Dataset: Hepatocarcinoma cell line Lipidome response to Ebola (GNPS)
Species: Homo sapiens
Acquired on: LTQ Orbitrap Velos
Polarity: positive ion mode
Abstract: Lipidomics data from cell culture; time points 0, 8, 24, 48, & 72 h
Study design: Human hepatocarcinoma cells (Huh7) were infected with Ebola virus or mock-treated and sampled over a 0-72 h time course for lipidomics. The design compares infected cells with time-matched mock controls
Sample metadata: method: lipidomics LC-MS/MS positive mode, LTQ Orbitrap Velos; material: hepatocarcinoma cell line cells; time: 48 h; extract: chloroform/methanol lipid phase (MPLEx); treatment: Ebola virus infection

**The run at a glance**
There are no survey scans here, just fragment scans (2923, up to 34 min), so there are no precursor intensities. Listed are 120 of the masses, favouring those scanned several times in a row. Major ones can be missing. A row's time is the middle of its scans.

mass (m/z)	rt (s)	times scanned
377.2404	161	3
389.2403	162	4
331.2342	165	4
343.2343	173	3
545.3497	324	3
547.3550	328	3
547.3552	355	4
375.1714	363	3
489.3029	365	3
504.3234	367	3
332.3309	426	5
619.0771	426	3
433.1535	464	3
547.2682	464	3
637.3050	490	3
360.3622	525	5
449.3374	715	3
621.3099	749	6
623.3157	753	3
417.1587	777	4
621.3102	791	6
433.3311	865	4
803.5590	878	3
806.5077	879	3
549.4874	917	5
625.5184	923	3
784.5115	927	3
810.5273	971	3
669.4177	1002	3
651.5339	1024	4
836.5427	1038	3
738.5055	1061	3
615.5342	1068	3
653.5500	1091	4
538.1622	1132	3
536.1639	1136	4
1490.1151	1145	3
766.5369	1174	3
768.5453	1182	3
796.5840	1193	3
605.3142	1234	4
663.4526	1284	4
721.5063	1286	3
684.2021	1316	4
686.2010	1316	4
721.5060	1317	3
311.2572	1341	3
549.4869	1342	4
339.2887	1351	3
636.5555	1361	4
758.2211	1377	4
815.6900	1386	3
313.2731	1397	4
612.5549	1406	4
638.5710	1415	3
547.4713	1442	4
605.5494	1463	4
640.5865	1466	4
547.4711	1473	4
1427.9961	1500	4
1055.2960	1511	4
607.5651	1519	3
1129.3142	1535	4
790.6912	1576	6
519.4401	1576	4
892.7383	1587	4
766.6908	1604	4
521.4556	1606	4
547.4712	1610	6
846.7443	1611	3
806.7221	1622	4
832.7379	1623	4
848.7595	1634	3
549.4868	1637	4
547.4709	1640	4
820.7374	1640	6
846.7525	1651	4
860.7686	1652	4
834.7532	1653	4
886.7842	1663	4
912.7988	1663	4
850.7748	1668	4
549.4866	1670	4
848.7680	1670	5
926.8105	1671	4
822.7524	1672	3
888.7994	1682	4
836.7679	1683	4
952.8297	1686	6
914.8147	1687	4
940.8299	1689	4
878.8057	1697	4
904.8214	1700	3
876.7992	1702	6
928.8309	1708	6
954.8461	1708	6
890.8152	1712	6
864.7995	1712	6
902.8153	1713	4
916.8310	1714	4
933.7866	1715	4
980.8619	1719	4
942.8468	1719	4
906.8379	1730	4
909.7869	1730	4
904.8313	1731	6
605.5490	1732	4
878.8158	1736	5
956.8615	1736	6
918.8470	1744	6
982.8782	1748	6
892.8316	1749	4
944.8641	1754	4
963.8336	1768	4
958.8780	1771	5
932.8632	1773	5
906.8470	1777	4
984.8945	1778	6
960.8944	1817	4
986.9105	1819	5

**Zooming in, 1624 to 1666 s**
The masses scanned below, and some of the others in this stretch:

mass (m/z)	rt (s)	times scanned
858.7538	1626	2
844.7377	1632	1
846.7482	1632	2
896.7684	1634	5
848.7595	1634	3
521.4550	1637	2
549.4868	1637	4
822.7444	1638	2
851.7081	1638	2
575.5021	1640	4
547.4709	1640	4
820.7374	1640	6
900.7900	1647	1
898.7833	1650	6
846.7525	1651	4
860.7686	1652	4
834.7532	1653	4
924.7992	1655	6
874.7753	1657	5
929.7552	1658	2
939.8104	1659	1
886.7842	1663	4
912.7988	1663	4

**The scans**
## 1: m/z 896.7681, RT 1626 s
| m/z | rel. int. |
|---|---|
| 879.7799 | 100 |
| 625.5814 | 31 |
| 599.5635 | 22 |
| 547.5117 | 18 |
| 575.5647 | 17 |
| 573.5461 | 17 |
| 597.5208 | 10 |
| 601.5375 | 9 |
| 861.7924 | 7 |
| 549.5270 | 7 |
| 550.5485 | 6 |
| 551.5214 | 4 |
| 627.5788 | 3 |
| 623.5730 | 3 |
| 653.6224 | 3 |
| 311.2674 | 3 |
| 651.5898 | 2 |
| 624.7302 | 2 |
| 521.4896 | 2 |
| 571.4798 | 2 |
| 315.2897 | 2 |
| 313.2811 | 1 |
Tentative composition C57H102NO6+.

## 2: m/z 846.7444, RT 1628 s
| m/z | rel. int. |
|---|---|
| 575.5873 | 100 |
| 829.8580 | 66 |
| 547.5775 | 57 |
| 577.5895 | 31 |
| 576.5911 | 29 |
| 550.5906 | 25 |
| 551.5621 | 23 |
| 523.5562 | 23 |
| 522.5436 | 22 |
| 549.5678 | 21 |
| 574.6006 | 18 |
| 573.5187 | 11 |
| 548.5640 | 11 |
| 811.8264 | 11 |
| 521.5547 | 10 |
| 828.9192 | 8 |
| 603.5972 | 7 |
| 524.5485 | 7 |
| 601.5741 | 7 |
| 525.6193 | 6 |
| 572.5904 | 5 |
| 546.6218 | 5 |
Tentative composition C53H98NO6+. The selected precursor is its M+2 isotope peak.

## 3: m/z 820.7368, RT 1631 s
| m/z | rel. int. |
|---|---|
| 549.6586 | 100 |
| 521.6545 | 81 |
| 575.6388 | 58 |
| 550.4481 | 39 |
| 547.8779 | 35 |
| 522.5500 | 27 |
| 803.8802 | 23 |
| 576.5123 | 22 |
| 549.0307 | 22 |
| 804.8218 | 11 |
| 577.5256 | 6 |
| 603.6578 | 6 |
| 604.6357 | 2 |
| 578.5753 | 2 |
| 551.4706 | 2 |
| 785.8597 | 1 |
Tentative composition C51H98NO6+. This scan alone may not settle the call.

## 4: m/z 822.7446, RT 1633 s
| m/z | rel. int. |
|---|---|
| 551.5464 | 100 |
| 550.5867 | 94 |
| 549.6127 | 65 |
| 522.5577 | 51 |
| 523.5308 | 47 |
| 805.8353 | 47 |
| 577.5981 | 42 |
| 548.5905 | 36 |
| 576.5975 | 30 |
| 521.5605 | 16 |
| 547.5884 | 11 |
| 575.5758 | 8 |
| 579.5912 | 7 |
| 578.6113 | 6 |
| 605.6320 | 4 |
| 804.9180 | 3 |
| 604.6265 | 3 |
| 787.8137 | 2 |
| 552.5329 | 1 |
Tentative composition C51H98NO6+. The selected precursor is its M+2 isotope peak.

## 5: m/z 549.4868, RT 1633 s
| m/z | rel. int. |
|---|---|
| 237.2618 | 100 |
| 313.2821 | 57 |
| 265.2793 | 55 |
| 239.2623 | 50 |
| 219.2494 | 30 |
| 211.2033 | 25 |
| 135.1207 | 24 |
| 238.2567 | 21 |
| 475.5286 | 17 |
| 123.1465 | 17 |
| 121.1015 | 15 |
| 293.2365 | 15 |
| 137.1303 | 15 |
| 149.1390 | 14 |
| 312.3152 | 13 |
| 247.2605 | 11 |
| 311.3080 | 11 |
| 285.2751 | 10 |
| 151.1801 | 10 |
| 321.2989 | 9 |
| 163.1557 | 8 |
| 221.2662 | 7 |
Tentative composition C35H65O4+.

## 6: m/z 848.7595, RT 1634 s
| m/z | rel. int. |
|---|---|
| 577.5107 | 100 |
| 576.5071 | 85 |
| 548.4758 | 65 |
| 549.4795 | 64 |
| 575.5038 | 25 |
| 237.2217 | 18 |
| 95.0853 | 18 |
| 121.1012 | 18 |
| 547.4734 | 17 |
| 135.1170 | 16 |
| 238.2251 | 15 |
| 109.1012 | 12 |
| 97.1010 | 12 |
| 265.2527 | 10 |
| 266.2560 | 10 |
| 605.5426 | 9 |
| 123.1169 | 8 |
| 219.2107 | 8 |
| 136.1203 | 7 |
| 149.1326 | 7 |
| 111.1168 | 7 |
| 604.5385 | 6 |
Tentative composition C53H100NO6+. The selected precursor is its M+2 isotope peak.

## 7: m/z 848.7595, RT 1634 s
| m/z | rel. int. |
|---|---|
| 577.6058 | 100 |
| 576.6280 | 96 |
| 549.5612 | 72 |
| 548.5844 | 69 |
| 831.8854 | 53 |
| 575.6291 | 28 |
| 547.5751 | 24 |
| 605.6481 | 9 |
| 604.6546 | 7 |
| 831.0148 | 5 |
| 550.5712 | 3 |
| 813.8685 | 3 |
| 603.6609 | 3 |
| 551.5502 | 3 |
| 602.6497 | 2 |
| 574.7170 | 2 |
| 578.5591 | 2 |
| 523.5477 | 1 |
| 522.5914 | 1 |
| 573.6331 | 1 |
Ion formula C53H100NO6+; adduct and structure open. The selected precursor is its M+2 isotope peak.

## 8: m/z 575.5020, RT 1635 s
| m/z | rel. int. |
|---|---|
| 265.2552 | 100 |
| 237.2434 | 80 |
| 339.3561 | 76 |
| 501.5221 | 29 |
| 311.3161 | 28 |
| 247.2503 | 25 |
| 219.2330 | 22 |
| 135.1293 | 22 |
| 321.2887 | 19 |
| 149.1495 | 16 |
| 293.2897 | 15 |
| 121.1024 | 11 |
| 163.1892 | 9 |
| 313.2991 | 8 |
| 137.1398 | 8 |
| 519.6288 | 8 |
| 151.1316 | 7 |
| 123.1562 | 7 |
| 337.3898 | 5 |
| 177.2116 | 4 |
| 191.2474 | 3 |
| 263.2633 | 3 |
Tentative composition C37H67O4+.

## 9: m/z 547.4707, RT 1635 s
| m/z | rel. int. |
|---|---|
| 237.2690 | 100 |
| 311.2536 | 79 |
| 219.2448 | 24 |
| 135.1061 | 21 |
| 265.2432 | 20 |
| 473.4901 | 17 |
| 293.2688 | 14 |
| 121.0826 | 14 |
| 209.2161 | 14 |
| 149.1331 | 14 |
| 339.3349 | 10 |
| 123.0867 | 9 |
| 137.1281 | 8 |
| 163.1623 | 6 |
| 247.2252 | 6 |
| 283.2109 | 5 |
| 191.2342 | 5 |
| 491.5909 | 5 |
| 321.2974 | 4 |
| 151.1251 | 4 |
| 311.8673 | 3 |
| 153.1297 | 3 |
Tentative composition C35H63O4+. Some main peaks are unassigned, so the spectrum may be mixed.

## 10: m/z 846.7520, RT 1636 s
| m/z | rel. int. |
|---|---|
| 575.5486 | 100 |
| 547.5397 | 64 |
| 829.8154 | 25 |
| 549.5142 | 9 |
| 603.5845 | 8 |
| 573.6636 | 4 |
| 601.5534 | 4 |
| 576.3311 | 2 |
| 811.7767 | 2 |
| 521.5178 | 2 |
Ion formula C53H100NO6+; adduct and structure open. This scan alone may not settle the call.

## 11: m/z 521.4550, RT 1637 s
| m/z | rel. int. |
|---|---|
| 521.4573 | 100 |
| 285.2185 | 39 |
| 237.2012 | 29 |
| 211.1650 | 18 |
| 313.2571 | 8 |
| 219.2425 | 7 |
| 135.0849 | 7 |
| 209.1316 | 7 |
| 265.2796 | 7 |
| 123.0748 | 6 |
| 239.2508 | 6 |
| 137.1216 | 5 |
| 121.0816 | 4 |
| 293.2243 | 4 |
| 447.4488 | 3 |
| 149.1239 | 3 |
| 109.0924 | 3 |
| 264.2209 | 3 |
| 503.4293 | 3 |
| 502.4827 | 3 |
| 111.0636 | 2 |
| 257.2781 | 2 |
Ion formula C33H61O4+; adduct and structure open. This scan alone may not settle the call.

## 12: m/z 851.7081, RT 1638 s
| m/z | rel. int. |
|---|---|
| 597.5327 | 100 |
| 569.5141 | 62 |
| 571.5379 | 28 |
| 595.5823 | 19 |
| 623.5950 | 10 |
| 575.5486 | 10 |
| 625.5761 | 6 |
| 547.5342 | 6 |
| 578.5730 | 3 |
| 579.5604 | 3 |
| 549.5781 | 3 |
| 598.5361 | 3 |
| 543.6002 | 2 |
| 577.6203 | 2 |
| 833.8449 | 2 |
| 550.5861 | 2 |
Ion formula C53H96NaO6+; adduct and structure open. This scan alone may not settle the call.

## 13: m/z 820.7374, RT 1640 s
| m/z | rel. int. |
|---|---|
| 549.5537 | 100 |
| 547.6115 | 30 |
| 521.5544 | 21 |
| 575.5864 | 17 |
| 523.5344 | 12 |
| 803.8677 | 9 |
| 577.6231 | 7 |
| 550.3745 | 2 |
Ion formula C51H98NO6+; adduct and structure open. This scan alone may not settle the call. Some main peaks are unassigned, so the spectrum may be mixed.

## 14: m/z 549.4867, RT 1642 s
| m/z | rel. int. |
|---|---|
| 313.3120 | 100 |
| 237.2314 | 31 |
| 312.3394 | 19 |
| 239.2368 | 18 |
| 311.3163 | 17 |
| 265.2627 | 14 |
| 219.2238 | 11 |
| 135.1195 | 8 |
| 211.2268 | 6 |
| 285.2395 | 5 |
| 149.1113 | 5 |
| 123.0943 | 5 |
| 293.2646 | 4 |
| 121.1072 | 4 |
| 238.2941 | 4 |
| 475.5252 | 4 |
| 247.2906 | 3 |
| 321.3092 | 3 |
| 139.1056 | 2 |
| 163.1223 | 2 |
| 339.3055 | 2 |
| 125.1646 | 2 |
Tentative composition C35H65O4+.

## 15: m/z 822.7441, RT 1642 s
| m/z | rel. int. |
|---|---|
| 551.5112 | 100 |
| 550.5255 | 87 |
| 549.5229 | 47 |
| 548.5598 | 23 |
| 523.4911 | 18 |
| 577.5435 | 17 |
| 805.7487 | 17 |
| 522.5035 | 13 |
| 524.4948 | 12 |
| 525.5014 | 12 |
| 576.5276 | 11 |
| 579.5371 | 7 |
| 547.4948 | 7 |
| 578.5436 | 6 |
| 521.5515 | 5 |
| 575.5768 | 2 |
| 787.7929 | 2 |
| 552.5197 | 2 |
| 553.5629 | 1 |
Tentative composition C51H98NO6+. The selected precursor is its M+2 isotope peak.

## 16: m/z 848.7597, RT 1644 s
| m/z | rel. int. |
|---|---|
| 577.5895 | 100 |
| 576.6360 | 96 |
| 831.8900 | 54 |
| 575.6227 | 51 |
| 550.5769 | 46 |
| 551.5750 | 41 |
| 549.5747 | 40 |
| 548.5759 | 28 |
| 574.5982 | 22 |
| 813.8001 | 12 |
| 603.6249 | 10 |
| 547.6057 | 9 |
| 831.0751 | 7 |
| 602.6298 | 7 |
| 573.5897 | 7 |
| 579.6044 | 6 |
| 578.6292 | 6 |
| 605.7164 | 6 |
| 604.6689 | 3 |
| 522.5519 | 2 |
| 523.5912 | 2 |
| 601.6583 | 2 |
Ion formula C53H100NO6+; adduct and structure open. The selected precursor is its M+2 isotope peak.

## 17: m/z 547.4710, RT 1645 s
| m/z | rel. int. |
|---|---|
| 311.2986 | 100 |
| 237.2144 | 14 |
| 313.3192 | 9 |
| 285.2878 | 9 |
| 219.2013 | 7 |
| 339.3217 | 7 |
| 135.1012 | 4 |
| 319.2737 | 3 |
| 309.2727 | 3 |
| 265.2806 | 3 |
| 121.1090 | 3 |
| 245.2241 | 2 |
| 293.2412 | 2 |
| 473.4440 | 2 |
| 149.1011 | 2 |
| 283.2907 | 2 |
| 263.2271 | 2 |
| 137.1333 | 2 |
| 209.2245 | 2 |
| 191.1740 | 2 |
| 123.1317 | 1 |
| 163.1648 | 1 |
Ion formula C35H63O4+; adduct and structure open. This scan alone may not settle the call. Some main peaks are unassigned, so the spectrum may be mixed.

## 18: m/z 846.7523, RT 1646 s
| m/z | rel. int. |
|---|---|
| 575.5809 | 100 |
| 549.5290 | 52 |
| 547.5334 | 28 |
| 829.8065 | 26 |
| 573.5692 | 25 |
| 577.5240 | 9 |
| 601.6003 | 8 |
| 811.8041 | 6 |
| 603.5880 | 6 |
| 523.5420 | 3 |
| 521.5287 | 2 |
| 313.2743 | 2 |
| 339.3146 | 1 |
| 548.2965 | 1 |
Tentative composition C53H100NO6+.

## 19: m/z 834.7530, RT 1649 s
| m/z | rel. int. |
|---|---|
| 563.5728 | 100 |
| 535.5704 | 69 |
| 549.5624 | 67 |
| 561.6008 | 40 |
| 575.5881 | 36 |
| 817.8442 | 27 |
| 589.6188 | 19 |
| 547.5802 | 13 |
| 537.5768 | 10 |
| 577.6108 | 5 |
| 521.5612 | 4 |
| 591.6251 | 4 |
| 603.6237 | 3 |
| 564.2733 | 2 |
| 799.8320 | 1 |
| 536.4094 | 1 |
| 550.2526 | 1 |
Tentative composition C52H100NO6+.

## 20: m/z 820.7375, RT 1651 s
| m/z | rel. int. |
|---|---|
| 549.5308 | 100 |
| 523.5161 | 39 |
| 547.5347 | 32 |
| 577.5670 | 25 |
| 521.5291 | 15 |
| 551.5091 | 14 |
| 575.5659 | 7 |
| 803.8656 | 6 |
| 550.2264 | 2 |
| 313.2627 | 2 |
Tentative composition C51H98NO6+.

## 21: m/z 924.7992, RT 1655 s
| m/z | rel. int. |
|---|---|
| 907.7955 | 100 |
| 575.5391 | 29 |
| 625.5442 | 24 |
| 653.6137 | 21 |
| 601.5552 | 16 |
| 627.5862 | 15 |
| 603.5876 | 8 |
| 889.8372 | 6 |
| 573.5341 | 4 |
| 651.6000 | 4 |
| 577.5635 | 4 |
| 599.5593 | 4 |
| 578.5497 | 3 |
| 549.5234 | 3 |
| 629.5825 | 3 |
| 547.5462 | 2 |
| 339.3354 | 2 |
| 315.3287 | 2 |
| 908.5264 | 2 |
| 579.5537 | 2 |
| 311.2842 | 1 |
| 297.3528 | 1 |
Tentative composition C59H106NO6+.

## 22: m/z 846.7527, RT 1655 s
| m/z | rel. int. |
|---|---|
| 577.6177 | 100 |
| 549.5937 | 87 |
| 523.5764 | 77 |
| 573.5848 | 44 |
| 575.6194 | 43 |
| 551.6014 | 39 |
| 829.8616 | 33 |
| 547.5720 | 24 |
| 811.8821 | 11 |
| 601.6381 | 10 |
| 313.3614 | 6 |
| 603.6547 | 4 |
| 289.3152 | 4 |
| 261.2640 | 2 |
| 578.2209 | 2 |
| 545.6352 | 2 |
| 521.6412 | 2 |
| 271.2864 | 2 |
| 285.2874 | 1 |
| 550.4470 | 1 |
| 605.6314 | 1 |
Tentative composition C53H100NO6+. This scan alone may not settle the call.

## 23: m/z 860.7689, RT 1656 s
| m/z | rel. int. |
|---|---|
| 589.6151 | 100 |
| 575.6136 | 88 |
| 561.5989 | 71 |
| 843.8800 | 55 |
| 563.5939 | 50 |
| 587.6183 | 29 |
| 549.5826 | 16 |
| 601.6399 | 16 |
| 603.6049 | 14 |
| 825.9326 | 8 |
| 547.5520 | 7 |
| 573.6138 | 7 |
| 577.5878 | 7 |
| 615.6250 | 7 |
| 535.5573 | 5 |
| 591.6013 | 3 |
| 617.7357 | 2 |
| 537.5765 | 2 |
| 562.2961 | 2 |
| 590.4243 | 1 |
Tentative composition C54H102NO6+. This scan alone may not settle the call. Confidence 0.74.
Peak formulas, by exact mass: 561.5989 = C39H77O+ | 575.6136 = C40H79O+

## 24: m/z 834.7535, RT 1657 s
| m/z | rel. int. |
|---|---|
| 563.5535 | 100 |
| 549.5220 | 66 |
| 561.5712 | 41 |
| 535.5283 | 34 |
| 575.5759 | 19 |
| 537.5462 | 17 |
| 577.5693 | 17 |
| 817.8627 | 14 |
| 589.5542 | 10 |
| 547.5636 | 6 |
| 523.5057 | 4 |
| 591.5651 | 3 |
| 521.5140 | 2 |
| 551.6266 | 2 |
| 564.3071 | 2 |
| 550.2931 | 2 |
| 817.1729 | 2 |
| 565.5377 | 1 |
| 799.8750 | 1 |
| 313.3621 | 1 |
Tentative composition C52H100NO6+. This scan alone may not settle the call.

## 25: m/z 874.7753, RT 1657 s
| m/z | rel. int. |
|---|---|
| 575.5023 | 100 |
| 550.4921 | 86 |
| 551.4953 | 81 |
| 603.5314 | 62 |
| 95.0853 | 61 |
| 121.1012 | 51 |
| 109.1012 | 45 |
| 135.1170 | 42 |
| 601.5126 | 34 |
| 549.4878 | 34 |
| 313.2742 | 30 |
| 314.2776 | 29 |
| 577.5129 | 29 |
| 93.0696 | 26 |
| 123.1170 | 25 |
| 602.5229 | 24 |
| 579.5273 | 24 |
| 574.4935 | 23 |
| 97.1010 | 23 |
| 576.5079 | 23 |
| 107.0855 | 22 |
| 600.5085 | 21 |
Tentative composition C55H102NO6+.

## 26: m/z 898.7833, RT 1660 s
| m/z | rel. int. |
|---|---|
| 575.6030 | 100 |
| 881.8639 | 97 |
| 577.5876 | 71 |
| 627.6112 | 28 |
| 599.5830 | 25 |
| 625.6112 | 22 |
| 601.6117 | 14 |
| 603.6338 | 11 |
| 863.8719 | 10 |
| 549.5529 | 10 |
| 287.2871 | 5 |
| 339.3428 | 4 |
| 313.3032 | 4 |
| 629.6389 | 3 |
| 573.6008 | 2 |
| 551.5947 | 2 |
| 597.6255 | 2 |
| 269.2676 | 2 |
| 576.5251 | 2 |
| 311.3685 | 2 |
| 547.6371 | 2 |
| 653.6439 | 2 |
Tentative composition C57H104NO6+.

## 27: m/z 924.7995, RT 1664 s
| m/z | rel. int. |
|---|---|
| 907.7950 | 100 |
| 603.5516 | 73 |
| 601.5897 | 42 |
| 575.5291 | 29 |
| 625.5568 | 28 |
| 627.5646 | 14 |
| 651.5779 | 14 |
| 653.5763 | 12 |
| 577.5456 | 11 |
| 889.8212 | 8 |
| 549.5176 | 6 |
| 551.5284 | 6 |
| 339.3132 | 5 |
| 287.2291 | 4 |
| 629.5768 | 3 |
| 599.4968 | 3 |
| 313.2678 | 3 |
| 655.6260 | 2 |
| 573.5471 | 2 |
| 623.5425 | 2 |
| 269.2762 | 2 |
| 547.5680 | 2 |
Tentative composition C59H106NO6+. Confidence 0.87.
Peak formulas, by exact mass: 575.5291 = C37H69NO3+• | 603.5516 = C43H71O+ | 625.5568 = C42H73O3+ | 653.5763 = C43H75NO3+•

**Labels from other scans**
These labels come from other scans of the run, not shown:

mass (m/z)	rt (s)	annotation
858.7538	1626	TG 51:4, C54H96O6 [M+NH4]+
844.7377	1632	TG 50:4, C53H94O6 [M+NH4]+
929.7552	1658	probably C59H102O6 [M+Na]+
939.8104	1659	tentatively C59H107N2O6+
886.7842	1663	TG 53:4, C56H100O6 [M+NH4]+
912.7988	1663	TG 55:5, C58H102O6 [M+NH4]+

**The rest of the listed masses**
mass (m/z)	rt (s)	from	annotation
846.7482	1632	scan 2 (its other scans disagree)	perhaps an isotope peak of C53H98NO6+
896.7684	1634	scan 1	tentatively C57H102NO6+
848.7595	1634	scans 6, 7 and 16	perhaps an isotope peak of C53H100NO6+
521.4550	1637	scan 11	probably C33H61O4+
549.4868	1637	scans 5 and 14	tentatively C35H65O4+
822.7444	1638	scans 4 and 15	perhaps an isotope peak of C51H98NO6+
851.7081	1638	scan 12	probably C53H96NaO6+
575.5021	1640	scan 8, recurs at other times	tentatively C37H67O4+ (perhaps background, or a peak's tail)
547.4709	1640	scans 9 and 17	tentatively C35H63O4+ (the spectrum may be mixed)
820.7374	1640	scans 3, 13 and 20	tentatively C51H98NO6+
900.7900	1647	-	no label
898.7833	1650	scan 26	tentatively C57H104NO6+
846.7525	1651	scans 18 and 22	tentatively C53H100NO6+
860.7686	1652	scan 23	tentatively C54H102NO6+
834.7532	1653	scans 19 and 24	tentatively C52H100NO6+
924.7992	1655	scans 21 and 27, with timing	probably [M+NH4]+ of the molecule that gives 929.7552 (C59H102O6)
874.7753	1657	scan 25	perhaps an isotope peak of C55H102NO6+

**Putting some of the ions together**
- At 1658 s, 2 masses probably come from one molecule, C59H102O6: 929.7552 [M+Na]+ and 924.7992 [M+NH4]+.